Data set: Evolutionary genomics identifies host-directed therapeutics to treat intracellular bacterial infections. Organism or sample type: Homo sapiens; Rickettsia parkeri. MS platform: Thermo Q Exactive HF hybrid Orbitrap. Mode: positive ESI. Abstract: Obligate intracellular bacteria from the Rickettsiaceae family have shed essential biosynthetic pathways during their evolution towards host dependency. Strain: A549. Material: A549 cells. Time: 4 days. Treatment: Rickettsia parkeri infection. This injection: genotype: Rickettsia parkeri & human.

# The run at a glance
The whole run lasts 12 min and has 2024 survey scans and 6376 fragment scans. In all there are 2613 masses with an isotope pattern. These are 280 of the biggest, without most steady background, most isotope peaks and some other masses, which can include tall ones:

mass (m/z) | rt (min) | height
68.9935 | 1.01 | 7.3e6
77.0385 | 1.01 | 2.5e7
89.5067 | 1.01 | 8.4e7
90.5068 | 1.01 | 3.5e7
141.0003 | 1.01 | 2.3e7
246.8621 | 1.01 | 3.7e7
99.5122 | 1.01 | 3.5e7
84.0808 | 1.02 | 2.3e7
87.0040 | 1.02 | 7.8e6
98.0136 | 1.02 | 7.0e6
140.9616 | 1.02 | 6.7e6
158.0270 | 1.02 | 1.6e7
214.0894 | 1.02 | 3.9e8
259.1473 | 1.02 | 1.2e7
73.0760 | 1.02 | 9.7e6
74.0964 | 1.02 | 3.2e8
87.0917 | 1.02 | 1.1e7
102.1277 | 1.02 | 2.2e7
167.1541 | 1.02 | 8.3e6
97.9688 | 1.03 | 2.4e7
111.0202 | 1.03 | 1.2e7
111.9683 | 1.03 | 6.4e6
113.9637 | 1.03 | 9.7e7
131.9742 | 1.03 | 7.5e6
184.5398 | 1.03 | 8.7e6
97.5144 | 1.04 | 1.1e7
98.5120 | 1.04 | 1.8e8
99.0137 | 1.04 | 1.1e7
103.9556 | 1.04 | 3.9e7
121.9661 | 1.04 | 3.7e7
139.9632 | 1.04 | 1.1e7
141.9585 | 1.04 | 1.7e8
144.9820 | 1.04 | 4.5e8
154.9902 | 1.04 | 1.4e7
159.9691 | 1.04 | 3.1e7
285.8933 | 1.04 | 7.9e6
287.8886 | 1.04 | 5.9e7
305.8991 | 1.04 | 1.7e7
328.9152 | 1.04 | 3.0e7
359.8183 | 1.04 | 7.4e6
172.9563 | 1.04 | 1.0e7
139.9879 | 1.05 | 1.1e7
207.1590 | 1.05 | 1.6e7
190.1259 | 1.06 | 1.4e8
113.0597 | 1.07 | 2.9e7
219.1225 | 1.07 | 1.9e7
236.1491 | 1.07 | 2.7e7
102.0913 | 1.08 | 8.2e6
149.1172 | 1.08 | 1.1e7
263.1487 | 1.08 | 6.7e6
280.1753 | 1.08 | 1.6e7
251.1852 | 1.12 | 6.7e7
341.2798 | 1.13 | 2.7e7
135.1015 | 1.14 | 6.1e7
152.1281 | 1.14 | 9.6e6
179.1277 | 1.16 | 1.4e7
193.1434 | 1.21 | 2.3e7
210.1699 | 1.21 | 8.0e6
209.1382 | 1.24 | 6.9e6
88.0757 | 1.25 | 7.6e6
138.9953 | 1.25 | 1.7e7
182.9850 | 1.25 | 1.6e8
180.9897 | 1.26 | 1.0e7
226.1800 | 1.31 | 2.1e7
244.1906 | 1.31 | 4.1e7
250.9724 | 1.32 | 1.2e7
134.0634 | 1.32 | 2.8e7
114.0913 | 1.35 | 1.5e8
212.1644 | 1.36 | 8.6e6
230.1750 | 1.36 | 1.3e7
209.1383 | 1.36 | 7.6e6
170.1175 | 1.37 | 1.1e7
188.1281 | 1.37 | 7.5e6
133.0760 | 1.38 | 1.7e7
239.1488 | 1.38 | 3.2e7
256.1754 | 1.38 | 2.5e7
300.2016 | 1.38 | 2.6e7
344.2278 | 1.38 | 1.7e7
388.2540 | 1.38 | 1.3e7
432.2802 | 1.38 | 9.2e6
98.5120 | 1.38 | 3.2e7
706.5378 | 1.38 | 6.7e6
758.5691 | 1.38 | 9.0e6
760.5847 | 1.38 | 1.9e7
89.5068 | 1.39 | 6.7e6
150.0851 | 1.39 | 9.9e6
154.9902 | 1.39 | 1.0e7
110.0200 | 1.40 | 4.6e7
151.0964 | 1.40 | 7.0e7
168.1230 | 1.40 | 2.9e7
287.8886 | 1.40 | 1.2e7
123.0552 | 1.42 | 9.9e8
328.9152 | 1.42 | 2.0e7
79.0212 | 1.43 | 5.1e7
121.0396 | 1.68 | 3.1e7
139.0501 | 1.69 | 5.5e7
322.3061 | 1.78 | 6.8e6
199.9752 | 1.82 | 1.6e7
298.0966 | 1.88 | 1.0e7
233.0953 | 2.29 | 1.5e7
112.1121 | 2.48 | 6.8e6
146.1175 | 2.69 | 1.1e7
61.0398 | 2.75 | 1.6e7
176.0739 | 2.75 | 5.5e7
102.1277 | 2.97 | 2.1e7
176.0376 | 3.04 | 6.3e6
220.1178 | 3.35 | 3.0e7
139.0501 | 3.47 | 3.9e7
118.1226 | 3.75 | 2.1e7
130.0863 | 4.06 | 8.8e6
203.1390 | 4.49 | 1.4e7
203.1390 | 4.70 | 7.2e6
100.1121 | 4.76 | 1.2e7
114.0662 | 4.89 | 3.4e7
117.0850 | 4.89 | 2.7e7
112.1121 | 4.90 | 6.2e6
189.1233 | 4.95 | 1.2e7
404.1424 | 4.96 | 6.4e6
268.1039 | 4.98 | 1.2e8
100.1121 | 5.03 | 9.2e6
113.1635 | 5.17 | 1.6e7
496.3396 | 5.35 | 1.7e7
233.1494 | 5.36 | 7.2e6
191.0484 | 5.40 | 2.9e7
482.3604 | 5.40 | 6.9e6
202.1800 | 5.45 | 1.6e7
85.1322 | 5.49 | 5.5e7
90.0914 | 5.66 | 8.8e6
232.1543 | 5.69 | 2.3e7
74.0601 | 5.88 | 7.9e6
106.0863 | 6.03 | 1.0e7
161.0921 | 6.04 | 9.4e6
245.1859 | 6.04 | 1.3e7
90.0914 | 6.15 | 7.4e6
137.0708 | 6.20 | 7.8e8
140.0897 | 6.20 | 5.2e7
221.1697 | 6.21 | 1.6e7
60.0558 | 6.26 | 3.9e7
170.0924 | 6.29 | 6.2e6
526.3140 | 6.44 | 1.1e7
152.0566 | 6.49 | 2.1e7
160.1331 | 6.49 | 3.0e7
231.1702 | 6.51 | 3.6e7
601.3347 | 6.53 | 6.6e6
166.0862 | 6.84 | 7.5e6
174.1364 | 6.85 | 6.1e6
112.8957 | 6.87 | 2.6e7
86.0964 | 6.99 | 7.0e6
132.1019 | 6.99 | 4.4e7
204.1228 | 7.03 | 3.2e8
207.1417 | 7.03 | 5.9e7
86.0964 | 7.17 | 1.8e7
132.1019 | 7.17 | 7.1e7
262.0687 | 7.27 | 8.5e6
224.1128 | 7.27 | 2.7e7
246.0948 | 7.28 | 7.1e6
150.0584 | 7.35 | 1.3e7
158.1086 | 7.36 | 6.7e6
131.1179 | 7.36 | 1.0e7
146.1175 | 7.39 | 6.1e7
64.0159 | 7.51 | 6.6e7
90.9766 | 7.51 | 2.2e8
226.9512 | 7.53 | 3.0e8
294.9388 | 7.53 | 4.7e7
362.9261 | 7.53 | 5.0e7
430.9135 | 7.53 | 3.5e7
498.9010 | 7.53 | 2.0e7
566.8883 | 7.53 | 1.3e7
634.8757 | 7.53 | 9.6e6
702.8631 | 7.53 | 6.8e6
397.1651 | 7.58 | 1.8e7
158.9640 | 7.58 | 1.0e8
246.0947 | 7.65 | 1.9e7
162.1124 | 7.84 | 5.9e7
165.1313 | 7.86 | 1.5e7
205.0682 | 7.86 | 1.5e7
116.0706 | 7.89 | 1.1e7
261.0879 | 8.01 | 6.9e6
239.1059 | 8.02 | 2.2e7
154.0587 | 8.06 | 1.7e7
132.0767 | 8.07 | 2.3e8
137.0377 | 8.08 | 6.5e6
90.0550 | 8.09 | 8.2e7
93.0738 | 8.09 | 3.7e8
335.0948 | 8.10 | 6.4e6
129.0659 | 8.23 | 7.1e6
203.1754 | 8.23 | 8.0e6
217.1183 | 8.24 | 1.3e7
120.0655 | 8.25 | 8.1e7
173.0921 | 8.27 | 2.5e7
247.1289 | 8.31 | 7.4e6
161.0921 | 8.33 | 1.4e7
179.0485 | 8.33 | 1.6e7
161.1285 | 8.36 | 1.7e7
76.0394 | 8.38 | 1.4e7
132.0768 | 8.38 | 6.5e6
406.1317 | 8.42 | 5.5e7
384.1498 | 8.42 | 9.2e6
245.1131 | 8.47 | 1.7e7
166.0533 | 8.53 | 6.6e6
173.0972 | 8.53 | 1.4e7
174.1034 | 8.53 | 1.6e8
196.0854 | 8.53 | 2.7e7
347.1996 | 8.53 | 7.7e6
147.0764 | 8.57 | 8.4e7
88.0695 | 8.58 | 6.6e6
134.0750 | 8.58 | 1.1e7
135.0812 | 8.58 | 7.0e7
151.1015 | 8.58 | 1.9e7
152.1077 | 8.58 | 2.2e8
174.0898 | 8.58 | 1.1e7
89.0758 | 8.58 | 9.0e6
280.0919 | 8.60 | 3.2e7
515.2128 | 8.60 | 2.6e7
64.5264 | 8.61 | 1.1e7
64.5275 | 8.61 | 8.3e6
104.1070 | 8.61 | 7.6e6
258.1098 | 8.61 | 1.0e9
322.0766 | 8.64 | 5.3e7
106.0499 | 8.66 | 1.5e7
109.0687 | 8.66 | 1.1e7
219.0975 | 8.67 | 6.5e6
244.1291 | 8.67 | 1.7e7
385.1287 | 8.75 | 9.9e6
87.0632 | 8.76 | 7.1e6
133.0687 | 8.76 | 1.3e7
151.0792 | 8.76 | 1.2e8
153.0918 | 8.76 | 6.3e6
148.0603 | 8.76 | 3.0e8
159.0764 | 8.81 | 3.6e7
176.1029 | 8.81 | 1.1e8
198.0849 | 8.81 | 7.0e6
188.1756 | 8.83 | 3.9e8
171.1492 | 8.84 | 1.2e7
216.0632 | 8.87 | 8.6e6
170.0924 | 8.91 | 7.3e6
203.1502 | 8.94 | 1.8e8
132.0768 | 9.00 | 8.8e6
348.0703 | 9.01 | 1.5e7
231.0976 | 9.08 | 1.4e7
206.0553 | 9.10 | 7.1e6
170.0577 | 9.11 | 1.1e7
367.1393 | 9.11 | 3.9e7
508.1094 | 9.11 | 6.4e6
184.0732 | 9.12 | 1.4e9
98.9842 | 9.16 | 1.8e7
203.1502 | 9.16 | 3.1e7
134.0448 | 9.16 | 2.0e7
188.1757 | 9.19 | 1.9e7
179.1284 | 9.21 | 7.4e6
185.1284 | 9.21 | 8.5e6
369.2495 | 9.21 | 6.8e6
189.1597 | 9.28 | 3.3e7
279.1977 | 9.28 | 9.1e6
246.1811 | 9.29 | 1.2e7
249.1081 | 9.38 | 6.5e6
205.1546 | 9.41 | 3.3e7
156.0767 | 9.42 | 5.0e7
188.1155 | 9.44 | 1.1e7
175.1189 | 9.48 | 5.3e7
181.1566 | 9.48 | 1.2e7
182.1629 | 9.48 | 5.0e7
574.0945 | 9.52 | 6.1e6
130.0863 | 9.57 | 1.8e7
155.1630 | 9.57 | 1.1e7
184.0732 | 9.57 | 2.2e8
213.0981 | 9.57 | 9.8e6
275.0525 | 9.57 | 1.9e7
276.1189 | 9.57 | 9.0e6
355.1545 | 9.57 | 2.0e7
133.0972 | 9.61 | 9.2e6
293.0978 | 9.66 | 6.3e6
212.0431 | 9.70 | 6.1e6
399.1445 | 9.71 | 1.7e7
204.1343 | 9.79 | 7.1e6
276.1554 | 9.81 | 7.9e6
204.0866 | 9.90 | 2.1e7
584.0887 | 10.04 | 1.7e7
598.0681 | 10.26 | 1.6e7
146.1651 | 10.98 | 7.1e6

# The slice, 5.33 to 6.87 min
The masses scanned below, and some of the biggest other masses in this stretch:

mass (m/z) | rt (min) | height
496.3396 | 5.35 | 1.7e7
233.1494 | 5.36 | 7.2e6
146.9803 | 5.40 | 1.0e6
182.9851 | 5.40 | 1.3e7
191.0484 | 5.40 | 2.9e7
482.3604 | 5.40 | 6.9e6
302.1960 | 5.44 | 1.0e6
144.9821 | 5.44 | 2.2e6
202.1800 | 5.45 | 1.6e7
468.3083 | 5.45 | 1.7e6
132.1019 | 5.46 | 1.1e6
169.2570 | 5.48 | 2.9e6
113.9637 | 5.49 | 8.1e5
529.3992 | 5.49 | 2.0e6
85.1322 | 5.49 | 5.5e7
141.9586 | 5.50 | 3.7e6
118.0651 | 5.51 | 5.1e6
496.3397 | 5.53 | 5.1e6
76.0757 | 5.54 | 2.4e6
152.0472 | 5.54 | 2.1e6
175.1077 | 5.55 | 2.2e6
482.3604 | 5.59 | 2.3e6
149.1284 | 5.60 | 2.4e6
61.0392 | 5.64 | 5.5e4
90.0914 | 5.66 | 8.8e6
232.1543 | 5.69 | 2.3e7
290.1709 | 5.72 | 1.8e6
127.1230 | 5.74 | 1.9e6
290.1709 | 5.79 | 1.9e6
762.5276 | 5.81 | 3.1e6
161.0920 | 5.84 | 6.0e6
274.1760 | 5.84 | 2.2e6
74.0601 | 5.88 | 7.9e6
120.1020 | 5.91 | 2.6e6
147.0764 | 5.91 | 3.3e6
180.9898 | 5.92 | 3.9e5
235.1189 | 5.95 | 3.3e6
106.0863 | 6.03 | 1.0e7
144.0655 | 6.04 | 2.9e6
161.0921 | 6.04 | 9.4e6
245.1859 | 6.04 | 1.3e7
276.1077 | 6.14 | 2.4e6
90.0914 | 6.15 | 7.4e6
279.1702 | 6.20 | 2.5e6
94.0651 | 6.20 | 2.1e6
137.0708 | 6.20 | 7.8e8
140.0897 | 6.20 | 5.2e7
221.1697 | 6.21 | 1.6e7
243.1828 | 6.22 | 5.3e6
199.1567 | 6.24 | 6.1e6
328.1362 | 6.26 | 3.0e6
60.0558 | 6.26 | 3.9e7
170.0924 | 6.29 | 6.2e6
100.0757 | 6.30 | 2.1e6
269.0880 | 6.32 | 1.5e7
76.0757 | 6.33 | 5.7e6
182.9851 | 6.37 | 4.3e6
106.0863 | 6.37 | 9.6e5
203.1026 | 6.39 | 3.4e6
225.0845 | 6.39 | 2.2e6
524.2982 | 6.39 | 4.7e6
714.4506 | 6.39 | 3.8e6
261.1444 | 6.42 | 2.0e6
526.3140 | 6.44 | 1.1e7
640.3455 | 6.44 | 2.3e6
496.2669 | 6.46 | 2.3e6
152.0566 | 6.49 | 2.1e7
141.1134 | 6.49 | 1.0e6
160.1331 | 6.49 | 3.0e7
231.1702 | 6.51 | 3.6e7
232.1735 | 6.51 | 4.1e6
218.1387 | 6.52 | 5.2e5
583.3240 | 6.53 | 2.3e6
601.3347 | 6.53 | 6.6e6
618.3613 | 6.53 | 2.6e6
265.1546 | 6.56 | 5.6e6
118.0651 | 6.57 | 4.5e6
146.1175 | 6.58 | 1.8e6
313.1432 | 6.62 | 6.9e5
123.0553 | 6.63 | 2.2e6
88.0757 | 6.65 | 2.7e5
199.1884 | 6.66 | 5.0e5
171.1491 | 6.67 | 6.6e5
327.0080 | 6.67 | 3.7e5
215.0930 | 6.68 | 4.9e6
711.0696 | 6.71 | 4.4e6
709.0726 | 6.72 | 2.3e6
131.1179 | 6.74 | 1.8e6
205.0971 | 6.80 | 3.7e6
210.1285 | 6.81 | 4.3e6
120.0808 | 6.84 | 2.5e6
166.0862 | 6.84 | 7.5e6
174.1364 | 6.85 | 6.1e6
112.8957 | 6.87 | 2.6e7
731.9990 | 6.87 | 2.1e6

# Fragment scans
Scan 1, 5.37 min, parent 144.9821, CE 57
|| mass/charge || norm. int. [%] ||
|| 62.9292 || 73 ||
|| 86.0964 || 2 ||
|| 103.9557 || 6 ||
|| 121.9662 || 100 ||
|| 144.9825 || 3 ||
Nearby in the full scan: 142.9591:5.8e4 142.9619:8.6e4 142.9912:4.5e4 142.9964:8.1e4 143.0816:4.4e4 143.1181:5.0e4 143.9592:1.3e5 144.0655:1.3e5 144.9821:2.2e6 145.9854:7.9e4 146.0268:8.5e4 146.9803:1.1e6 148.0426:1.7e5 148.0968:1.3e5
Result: Likely inorganic or metal-containing ion.

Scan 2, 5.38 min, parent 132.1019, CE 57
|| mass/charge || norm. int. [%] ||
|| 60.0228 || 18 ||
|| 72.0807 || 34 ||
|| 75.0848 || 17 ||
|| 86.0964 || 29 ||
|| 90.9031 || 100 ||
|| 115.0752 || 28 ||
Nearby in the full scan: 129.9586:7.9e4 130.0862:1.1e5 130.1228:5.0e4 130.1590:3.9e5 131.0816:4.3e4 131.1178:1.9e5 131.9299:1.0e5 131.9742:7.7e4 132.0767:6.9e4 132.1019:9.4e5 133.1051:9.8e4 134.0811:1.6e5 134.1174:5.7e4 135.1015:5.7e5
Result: Ion C6H14NO2+, likely [M+H]+ of C6H13NO2; structure open. Some main peaks are unassigned, so the spectrum may be mixed.

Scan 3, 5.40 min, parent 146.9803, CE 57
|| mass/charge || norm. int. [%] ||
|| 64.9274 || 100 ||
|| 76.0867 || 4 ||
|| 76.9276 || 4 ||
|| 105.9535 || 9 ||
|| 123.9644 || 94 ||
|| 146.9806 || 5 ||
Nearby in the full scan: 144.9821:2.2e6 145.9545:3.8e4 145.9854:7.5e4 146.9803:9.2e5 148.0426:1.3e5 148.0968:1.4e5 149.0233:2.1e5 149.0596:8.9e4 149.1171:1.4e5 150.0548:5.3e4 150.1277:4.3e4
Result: Likely inorganic or metal-containing ion.

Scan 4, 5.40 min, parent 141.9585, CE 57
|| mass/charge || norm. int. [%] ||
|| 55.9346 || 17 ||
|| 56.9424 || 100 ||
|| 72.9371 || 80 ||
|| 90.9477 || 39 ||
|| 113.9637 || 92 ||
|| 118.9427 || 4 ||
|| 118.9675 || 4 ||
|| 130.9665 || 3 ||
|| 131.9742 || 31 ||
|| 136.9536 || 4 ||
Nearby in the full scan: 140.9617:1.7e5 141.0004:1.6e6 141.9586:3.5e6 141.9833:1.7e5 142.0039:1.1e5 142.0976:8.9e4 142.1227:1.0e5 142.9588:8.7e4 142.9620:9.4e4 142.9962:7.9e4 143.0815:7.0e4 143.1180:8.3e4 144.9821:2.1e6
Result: Likely inorganic or metal-containing ion.

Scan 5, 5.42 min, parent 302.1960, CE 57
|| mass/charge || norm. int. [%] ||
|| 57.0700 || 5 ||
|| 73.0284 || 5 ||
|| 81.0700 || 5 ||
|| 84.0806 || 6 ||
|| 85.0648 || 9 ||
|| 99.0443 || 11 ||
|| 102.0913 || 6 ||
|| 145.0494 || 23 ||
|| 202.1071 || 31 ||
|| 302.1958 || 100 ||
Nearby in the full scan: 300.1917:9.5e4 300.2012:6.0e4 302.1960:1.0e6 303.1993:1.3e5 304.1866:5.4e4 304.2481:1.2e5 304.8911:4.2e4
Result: [M+H]+ of C15H27NO5; best candidate, uncertain: CC1(C)CC(O)CC(C)(C)N1CCOC(=O)CCC(=O)O.
Structure candidates for C15H27NO5 [M+H]+, most likely first:
70% CC1(C)CC(O)CC(C)(C)N1CCOC(=O)CCC(=O)O
30% something else
Peaks:
57.0700: C4H9+
73.0284: C3H5O2+
81.0700: C6H9+
84.0806: C5H10N+
85.0648: C5H9O+
99.0443: C5H7O2+
102.0913: C5H12NO+
145.0494: C6H9O4+
202.1071: C9H16NO4+
302.1958: precursor

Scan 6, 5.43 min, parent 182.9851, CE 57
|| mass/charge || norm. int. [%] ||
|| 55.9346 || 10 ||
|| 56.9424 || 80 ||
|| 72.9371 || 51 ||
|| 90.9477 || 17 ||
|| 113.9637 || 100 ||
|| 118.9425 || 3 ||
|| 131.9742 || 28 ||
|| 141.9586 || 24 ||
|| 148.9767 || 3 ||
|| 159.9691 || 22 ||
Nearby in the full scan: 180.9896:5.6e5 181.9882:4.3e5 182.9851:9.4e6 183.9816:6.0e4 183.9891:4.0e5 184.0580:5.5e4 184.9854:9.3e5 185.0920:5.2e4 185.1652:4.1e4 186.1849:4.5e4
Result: Likely inorganic or metal-containing ion.

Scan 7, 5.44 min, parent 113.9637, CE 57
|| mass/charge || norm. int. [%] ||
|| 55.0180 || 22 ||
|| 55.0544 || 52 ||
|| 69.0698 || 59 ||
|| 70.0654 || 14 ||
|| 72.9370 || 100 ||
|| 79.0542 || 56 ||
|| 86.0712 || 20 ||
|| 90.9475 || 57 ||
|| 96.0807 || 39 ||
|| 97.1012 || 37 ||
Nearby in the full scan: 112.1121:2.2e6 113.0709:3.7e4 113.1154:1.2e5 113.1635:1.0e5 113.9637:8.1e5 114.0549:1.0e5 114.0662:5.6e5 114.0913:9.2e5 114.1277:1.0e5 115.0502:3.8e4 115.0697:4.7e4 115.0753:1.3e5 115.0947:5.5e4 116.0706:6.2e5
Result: Probably not a sample metabolite as such: iron adduct ion, FeC2H4NO+. The spectrum may be mixed.

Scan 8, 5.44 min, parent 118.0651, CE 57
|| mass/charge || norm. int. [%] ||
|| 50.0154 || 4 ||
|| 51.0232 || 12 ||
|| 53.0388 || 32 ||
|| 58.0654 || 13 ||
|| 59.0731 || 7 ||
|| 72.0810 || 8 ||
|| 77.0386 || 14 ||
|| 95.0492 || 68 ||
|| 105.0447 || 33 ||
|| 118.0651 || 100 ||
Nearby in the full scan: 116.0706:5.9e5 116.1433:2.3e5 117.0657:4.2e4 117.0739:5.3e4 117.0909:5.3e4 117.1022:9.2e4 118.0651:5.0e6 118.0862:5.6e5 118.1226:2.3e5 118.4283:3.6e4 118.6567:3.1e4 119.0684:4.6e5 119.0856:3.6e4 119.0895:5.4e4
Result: Ion formula C8H8N+; adduct and structure open.

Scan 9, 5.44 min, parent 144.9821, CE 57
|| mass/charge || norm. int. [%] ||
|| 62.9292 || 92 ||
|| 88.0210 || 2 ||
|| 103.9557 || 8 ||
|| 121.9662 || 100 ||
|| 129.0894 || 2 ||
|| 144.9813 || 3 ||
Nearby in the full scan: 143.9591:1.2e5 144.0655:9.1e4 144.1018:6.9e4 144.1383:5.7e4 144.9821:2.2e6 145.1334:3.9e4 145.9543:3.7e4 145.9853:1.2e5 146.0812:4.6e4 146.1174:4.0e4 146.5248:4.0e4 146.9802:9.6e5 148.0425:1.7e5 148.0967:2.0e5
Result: Likely inorganic or metal-containing ion.

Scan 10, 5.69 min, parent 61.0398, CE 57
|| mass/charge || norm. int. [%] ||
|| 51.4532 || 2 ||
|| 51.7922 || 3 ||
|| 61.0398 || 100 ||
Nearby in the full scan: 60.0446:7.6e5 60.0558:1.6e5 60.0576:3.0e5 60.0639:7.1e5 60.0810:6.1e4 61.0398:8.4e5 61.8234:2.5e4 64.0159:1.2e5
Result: Tentative composition CH5N2O+. May be an in-source fragment.

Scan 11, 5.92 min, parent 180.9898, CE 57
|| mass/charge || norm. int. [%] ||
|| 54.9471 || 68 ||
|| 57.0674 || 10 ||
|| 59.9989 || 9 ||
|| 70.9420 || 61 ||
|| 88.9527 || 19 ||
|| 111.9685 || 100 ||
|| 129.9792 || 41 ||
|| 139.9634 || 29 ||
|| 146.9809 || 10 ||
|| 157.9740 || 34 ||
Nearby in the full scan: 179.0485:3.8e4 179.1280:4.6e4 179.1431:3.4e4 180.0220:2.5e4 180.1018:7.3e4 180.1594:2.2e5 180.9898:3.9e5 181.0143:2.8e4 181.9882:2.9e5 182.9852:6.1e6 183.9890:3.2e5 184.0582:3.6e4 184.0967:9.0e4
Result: Likely inorganic or metal-containing ion.

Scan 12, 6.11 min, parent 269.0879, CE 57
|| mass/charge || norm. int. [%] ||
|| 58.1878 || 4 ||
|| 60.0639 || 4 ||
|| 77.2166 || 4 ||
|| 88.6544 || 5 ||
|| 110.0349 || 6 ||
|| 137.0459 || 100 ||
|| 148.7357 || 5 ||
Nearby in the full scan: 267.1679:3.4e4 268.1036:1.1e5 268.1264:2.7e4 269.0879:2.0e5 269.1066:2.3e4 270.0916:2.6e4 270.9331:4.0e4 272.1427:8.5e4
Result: Ion formula C10H13N4O5+; adduct and structure open.
Structure candidates for C10H12N4O5 [M+H]+, most likely first:
44% Inosine, O=c1nc[nH]c2c1ncn2C1OC(CO)C(O)C1O
4% Allopurinol riboside, OCC1OC(n2ncc3c(O)ncnc32)C(O)C1O
52% something else
Peaks:
110.0349: C4H4N3O+
137.0459: C5H5N4O+

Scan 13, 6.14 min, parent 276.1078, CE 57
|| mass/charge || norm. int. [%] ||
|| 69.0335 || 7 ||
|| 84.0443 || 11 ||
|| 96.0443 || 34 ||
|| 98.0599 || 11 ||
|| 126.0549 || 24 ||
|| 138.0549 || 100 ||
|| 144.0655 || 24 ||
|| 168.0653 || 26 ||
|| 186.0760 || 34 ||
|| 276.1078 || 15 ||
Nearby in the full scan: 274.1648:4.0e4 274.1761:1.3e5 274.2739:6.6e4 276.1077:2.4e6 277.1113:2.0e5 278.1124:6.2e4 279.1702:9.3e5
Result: [M+H-H2O]+ of C11H19NO8, probably N-Acetylmuramic Acid, CC(=O)NC1C(O)OC(CO)C(O)C1OC(C)C(=O)O. Class: Organooxygen compounds.
Structure candidates, most likely first:
76% N-Acetylmuramic Acid, CC(=O)NC1C(O)OC(CO)C(O)C1OC(C)C(=O)O as [M+H-H2O]+
13% CC(O)=NC1C2OCC(O2)C(O)C1OC(C)C(=O)O as [M+H]+
11% something else
Peaks:
69.0335: C4H5O+
84.0443: C4H6NO+
96.0443: C5H6NO+
98.0599: C5H8NO+
126.0549: C6H8NO2+
138.0549: C7H8NO2+
144.0655: C6H10NO3+
168.0653: C8H10NO3+
186.0760: C8H12NO4+ (C3H6O3 lost)
276.1078: precursor

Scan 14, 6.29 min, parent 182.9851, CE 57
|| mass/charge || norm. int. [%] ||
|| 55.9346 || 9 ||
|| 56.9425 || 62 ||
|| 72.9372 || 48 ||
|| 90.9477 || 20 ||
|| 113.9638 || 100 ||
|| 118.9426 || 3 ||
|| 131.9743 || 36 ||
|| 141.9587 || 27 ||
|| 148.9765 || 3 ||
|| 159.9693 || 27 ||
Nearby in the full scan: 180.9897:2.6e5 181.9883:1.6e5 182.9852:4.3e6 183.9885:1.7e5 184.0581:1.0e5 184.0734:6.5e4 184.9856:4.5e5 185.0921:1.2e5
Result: Likely inorganic or metal-containing ion.

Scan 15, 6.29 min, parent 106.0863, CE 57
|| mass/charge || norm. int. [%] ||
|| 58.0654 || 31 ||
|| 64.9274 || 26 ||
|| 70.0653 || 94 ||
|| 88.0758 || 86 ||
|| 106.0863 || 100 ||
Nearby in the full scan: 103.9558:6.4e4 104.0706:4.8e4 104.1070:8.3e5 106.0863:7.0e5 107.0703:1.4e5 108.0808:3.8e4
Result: Likely Diethanolamine, OCCNCCO or a close isomer (C4H11NO2, [M+H]+). Class: Organonitrogen compounds.
Structure candidates for C4H11NO2 [M+H]+, most likely first:
44% Diethanolamine, OCCNCCO
56% something else
Peaks:
58.0654: C3H8N+ (CH4O2 lost)
70.0653: C4H8N+ (2 H2O lost)
88.0758: C4H10NO+ (H2O lost)
106.0863: precursor

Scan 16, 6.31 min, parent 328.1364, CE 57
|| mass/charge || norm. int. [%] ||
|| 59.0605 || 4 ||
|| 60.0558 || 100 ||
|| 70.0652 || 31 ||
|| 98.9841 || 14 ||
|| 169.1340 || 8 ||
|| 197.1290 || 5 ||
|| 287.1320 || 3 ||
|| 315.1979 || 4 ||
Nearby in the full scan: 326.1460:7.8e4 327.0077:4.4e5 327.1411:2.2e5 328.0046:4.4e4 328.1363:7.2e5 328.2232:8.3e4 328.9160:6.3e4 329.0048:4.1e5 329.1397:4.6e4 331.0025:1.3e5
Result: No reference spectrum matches. No formula scored well. By mass alone: 70.0652 C4H8N+.

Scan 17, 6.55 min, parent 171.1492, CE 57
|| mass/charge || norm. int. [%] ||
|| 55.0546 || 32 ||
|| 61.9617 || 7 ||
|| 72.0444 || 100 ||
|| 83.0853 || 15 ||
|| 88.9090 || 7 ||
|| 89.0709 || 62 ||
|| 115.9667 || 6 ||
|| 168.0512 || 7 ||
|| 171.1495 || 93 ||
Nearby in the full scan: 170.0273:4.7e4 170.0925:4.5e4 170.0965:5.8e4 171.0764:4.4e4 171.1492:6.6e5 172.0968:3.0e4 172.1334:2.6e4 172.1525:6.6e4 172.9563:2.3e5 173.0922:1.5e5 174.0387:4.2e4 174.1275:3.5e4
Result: [M+H]+ of C9H18N2O, probably 3-Cyclohexyl-1,1-dimethylurea, CN(C)C(=O)NC1CCCCC1.
Structure candidates for C9H18N2O [M+H]+, most likely first:
71% 3-Cyclohexyl-1,1-dimethylurea, CN(C)C(=O)NC1CCCCC1
29% something else
Peaks:
55.0546: C4H7+
72.0444: C3H6NO+ (C6H13N lost)
83.0853: C6H11+ (*C1CCCCC1)
89.0709: C3H9N2O+ (C6H10 lost)
171.1495: precursor

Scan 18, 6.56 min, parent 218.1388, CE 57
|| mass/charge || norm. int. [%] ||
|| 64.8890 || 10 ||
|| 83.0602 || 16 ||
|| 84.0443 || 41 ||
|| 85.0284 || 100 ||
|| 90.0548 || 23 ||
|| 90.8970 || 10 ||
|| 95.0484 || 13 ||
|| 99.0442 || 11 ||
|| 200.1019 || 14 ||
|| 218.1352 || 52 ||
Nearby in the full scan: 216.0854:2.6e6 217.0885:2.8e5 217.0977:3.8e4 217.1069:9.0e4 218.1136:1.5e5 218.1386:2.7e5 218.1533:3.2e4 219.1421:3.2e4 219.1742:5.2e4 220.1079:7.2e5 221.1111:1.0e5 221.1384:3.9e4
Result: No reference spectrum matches. No formula scored well. By mass alone: 99.0442 C5H7O2+, 90.0548 C3H8NO2+, 85.0284 C4H5O2+, 84.0443 C4H6NO+, 83.0602 C4H7N2+.

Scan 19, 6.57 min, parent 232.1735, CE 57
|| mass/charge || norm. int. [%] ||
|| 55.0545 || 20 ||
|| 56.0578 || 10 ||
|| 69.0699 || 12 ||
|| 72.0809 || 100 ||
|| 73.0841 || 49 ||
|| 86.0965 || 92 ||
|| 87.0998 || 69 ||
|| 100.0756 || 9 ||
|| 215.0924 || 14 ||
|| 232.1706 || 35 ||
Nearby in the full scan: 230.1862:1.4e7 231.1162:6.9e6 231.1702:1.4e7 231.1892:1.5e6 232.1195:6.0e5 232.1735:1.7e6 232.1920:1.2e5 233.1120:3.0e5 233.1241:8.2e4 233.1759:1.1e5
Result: [M+H]+ of C11H22N2O3; a weak lead is Valylleucine, CC(C)CC(NC(=O)C(N)C(C)C)C(=O)O or something close to it. Class: Carboxylic acids and derivatives. The selected precursor is its M+1 isotope peak.

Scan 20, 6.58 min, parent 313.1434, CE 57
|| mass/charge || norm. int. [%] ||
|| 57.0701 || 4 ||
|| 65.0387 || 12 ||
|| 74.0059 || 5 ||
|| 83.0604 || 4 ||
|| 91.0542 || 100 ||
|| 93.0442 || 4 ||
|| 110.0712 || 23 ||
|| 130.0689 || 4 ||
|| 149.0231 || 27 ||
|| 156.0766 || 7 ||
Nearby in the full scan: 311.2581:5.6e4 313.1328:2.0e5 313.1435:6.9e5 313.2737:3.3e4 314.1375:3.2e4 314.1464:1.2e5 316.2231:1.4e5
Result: Ion C19H21O4+, likely [M+H]+ of C19H20O4; structure open. This scan alone may not settle the call.
Peaks:
65.0387: C5H5+
91.0542: C7H7+
149.0231: C8H5O3+

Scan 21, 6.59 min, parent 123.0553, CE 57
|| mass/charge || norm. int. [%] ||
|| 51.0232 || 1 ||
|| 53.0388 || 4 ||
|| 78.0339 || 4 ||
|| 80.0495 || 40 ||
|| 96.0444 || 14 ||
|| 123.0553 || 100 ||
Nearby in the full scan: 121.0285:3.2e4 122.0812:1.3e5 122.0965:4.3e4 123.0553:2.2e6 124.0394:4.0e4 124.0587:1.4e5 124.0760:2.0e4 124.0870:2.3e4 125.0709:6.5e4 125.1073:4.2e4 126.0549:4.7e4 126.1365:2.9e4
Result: [M+H]+ of C6H6N2O, probably Nicotinamide, NC(=O)c1cccnc1. Class: Pyridines and derivatives.
Structure candidates for C6H6N2O [M+H]+, most likely first:
89% Nicotinamide, NC(=O)c1cccnc1
11% something else
Peaks:
53.0388: C4H5+ (C2H2N2O lost)
78.0339: C5H4N+ (CH3NO lost)
80.0495: C5H6N+ (HNCO lost)
96.0444: C5H6NO+ (HCN lost)
123.0553: precursor

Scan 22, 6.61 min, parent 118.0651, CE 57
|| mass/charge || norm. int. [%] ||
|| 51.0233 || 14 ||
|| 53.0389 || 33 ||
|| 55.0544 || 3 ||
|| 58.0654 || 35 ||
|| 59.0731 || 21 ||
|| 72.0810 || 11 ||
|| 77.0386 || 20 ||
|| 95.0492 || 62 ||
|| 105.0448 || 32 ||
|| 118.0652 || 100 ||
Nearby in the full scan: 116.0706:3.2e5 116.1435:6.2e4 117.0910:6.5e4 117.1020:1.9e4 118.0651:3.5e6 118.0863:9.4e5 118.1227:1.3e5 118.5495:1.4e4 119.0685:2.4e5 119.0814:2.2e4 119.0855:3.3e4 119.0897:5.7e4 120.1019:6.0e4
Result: Ion formula C8H8N+; adduct and structure open.

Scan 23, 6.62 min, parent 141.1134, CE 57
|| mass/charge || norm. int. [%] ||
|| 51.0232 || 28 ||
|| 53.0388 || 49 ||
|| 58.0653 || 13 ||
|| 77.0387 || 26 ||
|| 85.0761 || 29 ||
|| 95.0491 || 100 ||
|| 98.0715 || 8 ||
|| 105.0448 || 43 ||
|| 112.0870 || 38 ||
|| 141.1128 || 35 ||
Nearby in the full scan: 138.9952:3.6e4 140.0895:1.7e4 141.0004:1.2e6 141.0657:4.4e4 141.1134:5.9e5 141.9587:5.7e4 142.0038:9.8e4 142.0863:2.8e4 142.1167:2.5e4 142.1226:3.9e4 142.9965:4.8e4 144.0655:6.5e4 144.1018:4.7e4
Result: Ion formula C6H13N4+; adduct and structure open. The spectrum may be mixed.

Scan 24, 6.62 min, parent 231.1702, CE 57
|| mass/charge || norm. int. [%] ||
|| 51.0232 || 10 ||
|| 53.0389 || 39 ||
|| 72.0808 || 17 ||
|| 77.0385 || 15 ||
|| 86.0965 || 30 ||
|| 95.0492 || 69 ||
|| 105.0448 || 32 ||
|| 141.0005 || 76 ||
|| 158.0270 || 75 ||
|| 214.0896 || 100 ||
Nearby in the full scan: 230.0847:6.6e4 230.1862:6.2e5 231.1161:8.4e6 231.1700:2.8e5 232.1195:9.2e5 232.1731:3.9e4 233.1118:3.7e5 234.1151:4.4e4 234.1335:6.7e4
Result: Ion C11H23N2O3+, likely [M+H]+ of C11H22N2O3; structure open. Some main peaks are unassigned, so the spectrum may be mixed. The spectrum may be mixed.

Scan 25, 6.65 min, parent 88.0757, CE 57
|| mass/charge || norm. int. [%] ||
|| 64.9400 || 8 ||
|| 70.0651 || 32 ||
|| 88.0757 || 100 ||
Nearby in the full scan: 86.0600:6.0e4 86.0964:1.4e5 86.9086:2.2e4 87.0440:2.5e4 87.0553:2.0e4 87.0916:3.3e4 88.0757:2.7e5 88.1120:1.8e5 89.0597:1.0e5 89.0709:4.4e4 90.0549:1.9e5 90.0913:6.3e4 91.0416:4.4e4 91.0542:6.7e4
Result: Ion C4H10NO+, likely [M+H]+ of C4H9NO; structure open. This scan alone may not settle the call.
Structure candidates for C4H9NO [M+H]+, most likely first:
14% Isobutyramide, CC(C)C(N)=O
4% 2-(1-Aziridinyl)ethanol, OCCN1CC1
3% pyrrolidin-3-ol, OC1CCNC1
79% something else
Peaks:
70.0651: C4H8N+ (H2O lost)
88.0757: precursor

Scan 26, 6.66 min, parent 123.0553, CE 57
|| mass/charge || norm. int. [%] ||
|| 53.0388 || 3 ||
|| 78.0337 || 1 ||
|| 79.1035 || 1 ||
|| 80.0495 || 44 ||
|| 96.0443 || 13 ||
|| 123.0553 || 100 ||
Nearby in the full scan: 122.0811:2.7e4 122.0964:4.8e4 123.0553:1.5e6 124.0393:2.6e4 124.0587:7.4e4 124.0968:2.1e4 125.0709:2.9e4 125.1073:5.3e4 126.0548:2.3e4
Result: [M+H]+ of C6H6N2O, probably Nicotinamide, NC(=O)c1cccnc1. Class: Pyridines and derivatives.
Structure candidates for C6H6N2O [M+H]+, most likely first:
88% Nicotinamide, NC(=O)c1cccnc1
12% something else
Peaks:
53.0388: C4H5+ (C2H2N2O lost)
80.0495: C5H6N+ (HNCO lost)
96.0443: C5H6NO+ (HCN lost)
123.0553: precursor

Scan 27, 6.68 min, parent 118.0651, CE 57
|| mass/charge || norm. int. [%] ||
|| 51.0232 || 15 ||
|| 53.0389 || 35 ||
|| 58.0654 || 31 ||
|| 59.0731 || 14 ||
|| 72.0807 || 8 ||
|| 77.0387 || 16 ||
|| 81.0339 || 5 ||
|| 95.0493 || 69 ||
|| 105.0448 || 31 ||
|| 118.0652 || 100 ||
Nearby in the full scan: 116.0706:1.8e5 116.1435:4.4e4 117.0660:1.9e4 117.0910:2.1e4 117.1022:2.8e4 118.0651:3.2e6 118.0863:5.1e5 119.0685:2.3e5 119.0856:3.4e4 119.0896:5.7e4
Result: Ion formula C8H8N+; adduct and structure open. May be an in-source fragment.

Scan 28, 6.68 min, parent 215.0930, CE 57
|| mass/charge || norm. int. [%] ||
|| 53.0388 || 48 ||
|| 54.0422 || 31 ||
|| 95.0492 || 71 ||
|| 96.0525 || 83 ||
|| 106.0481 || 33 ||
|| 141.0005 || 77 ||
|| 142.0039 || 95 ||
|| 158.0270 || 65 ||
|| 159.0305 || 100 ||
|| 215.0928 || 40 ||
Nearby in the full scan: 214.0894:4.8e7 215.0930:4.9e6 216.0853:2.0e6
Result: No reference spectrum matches. No formula scored well. Mass differences fit C4H8 to 159.0305. By mass alone: 95.0492 C6H7O+, 53.0388 C4H5+.

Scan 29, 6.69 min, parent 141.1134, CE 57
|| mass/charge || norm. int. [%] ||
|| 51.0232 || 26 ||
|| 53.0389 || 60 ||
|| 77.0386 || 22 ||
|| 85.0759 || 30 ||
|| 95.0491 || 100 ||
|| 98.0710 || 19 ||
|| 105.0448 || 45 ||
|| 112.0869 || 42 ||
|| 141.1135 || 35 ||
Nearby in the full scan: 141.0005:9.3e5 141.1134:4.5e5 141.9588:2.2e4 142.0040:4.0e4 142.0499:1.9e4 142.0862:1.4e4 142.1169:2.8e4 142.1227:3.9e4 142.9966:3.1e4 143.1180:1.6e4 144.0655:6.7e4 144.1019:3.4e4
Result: Ion formula C6H13N4+; adduct and structure open. Class: Diazinanes. The spectrum may be mixed.
Peaks:
51.0232: C4H3+ (C2H10N4 lost)
53.0389: C4H5+ (C2H8N4 lost)
85.0759: C4H9N2+ (C2H4N2 lost)
98.0710: C4H8N3+ (C2H5N lost)
112.0869: C5H10N3+ (CH3N lost)
141.1135: precursor

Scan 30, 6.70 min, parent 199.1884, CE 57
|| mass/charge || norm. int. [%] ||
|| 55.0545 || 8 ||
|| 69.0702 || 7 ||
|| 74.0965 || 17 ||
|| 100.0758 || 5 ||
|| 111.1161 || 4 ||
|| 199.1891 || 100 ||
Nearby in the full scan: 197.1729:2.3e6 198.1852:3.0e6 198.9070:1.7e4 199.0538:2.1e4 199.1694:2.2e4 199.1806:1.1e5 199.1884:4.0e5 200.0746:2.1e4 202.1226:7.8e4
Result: Tentative composition C12H24NO+. The selected precursor is its M+1 isotope peak.

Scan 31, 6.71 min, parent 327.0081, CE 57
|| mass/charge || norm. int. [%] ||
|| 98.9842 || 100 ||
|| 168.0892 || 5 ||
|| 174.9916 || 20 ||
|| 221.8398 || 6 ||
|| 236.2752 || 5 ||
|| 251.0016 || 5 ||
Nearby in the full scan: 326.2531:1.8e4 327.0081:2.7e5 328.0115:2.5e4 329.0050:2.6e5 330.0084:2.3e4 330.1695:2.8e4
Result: Tentative composition C9H19Cl3O4P+.
Structure candidates for C9H18Cl3O4P [M+H]+, most likely first:
38% Tris(2-chloropropyl) phosphate, CC(Cl)COP(=O)(OCC(C)Cl)OCC(C)Cl
17% Tris(1-chloro-2-propyl)phosphate, CC(CCl)OP(=O)(OC(C)CCl)OC(C)CCl
6% bis(1-chloropropan-2-yl) 2-chloropropyl phosphate, CC(Cl)COP(=O)(OC(C)CCl)OC(C)CCl
4% 1-chloropropan-2-yl bis(2-chloropropyl) phosphate, CC(Cl)COP(=O)(OCC(C)Cl)OC(C)CCl
4% Tris(3-chloropropyl) phosphate, O=P(OCCCCl)(OCCCCl)OCCCCl
31% something else

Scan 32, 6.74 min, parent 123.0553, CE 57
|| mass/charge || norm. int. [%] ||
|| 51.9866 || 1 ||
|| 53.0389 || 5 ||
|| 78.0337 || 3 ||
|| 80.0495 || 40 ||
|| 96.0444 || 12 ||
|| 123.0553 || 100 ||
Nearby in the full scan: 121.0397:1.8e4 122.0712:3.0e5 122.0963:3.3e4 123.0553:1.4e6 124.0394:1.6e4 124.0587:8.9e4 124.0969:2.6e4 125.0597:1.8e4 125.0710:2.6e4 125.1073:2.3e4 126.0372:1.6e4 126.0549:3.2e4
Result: [M+H]+ of C6H6N2O, probably Nicotinamide, NC(=O)c1cccnc1. Class: Pyridines and derivatives.
Structure candidates for C6H6N2O [M+H]+, most likely first:
88% Nicotinamide, NC(=O)c1cccnc1
12% something else
Peaks:
53.0389: C4H5+ (C2H2N2O lost)
78.0337: C5H4N+ (CH3NO lost)
80.0495: C5H6N+ (HNCO lost)
96.0444: C5H6NO+ (HCN lost)
123.0553: precursor

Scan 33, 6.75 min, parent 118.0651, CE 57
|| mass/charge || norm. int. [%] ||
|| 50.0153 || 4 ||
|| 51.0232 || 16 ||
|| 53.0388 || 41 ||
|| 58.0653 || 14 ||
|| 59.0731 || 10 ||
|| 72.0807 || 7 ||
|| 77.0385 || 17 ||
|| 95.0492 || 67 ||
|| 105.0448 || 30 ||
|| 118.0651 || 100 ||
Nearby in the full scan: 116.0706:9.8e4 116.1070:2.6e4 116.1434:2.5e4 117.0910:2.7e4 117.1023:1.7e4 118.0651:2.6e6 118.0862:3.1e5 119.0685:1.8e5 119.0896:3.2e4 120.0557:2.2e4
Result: Ion formula C8H8N+; adduct and structure open. May be an in-source fragment.

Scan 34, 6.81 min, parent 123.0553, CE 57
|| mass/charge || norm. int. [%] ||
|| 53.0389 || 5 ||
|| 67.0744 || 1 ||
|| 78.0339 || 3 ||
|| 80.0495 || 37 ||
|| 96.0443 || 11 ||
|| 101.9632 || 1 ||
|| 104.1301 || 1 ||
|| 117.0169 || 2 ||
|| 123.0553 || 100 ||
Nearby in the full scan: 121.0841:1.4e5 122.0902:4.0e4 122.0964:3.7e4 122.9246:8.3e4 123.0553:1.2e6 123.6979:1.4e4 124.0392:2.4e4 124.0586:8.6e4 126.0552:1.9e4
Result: [M+H]+ of C6H6N2O, probably Nicotinamide, NC(=O)c1cccnc1. Class: Pyridines and derivatives.
Structure candidates for C6H6N2O [M+H]+, most likely first:
87% Nicotinamide, NC(=O)c1cccnc1
13% something else
Peaks:
53.0389: C4H5+ (C2H2N2O lost)
78.0339: C5H4N+ (CH3NO lost)
80.0495: C5H6N+ (HNCO lost)
96.0443: C5H6NO+ (HCN lost)
123.0553: precursor

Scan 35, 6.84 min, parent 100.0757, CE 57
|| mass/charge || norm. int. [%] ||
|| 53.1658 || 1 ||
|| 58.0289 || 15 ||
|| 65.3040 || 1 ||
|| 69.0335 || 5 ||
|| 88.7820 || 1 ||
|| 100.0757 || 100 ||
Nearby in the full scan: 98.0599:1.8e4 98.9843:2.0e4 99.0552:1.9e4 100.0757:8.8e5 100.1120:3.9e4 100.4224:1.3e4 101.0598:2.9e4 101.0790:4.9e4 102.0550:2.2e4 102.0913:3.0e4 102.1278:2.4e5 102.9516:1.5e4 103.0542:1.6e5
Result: Ion formula C5H10NO+; adduct and structure open.
Peaks:
58.0289: C2H4NO+ (C3H6 lost)
69.0335: C4H5O+ (CH5N lost)
100.0757: precursor

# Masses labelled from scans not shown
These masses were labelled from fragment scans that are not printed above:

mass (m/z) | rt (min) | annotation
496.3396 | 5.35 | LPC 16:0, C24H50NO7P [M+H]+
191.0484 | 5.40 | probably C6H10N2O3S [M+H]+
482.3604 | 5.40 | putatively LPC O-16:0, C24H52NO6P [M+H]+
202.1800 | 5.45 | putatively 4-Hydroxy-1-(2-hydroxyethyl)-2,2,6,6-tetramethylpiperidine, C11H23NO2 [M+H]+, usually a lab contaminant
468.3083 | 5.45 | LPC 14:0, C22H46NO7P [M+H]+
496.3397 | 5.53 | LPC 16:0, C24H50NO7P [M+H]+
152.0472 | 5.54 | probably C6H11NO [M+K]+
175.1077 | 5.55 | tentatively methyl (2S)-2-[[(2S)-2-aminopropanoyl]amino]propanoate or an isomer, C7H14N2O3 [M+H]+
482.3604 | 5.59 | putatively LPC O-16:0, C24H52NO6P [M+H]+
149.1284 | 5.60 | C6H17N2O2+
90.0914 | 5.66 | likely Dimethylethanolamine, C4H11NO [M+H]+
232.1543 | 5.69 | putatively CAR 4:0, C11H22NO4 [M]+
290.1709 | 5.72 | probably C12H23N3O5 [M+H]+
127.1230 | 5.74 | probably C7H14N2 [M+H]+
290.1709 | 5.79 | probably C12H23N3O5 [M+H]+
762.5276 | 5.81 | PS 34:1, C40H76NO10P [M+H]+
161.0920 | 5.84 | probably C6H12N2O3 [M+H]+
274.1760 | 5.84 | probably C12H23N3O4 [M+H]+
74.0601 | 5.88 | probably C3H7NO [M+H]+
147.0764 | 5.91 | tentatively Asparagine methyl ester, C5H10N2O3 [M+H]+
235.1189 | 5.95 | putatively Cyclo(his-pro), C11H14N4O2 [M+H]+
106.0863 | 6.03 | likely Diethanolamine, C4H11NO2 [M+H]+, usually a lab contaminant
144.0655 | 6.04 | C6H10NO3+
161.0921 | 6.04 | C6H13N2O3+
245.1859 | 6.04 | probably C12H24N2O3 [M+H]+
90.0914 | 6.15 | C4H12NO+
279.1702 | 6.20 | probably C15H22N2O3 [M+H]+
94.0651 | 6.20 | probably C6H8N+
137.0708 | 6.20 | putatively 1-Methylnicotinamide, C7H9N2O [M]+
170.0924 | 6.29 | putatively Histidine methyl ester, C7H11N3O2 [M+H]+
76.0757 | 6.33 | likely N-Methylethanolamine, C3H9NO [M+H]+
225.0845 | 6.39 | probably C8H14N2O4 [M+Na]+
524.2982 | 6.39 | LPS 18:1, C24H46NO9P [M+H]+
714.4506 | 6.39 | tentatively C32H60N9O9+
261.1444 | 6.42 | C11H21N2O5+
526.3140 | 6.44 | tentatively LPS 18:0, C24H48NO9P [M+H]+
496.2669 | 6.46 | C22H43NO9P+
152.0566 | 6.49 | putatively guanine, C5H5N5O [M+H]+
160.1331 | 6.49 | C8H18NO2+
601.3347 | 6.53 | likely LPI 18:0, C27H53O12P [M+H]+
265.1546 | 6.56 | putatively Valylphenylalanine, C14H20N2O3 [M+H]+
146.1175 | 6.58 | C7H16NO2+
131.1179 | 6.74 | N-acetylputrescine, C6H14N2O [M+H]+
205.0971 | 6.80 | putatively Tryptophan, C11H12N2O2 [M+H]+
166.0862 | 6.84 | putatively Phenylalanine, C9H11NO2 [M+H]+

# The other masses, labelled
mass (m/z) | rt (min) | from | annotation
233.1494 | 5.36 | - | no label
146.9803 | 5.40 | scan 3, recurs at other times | probably an inorganic or metal-containing ion (perhaps background, or a peak's tail)
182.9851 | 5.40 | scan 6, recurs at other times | probably an inorganic or metal-containing ion (perhaps background, or a peak's tail)
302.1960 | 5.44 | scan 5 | tentatively CC1(C)CC(O)CC(C)(C)N1CCOC(=O)CCC(=O)O, C15H27NO5 [M+H]+, usually a lab contaminant
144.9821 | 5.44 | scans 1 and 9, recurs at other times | probably an inorganic or metal-containing ion (perhaps background, or a peak's tail)
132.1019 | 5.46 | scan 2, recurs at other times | probably C6H13NO2 [M+H]+ (the spectrum may be mixed) (perhaps background, or a peak's tail)
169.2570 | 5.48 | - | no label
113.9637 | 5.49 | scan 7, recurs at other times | probably an iron adduct ion (perhaps background, or a peak's tail)
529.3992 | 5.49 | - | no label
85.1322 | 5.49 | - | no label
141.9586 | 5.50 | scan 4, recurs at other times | probably an inorganic or metal-containing ion (perhaps background, or a peak's tail)
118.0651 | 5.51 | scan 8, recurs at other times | probably C8H8N+ (perhaps background, or a peak's tail)
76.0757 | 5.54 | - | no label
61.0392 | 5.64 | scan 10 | tentatively CH5N2O+
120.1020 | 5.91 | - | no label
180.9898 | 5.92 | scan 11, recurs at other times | probably an inorganic or metal-containing ion (perhaps background, or a peak's tail)
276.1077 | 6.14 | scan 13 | likely N-Acetylmuramic Acid, C11H19NO8 [M+H-H2O]+
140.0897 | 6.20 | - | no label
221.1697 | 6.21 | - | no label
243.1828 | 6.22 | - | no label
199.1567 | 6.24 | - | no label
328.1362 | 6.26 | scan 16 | no label
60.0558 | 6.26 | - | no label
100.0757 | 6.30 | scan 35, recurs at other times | C5H10NO+ (perhaps background, or a peak's tail)
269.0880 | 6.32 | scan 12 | C10H13N4O5+
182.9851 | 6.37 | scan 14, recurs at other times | probably an inorganic or metal-containing ion (perhaps background, or a peak's tail)
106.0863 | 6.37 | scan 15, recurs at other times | likely Diethanolamine or an isomer, C4H11NO2 [M+H]+, usually a lab contaminant (perhaps background, or a peak's tail)
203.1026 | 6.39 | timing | probably [M+H]+ of the molecule that gives 225.0845 (C8H14N2O4)
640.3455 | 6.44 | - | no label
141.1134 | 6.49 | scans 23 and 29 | probably C6H13N4+ (the spectrum may be mixed)
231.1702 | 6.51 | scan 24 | probably C11H22N2O3 [M+H]+ (the spectrum may be mixed)
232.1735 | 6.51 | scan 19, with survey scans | probably an isotope peak of 231.1702
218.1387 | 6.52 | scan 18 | no label
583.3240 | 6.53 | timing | probably [M+H-H2O]+ of the molecule that gives 601.3347 (likely LPI 18:0)
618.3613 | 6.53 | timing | probably [M+NH4]+ of the molecule that gives 601.3347 (likely LPI 18:0)
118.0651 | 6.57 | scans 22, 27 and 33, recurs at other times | probably C8H8N+ (perhaps background, or a peak's tail)
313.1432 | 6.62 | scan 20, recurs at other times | probably C19H20O4 [M+H]+ (perhaps background, or a peak's tail)
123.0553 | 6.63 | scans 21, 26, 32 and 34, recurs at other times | likely Nicotinamide, C6H6N2O [M+H]+ (perhaps background, or a peak's tail)
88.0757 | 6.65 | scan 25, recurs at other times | probably C4H9NO [M+H]+ (perhaps background, or a peak's tail)
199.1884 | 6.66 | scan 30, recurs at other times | perhaps an isotope peak of C12H24NO+ (perhaps background, or a peak's tail)
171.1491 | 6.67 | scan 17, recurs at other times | likely 3-Cyclohexyl-1,1-dimethylurea, C9H18N2O [M+H]+ (perhaps background, or a peak's tail)
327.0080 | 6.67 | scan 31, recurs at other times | tentatively C9H19Cl3O4P+ (perhaps background, or a peak's tail)
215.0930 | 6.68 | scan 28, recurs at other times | no label (perhaps background, or a peak's tail)
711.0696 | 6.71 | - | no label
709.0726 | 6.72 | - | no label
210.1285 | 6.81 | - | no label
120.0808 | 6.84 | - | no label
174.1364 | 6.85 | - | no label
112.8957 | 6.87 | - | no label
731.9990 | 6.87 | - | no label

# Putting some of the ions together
- At 6.39 min, 2 masses probably come from one molecule, C8H14N2O4: 225.0845 [M+Na]+ and 203.1026 [M+H]+.
- At 6.53 min, 3 masses probably come from one molecule, likely LPI 18:0 (C27H53O12P): 601.3347 [M+H]+, 618.3613 [M+NH4]+ and 583.3240 [M+H-H2O]+.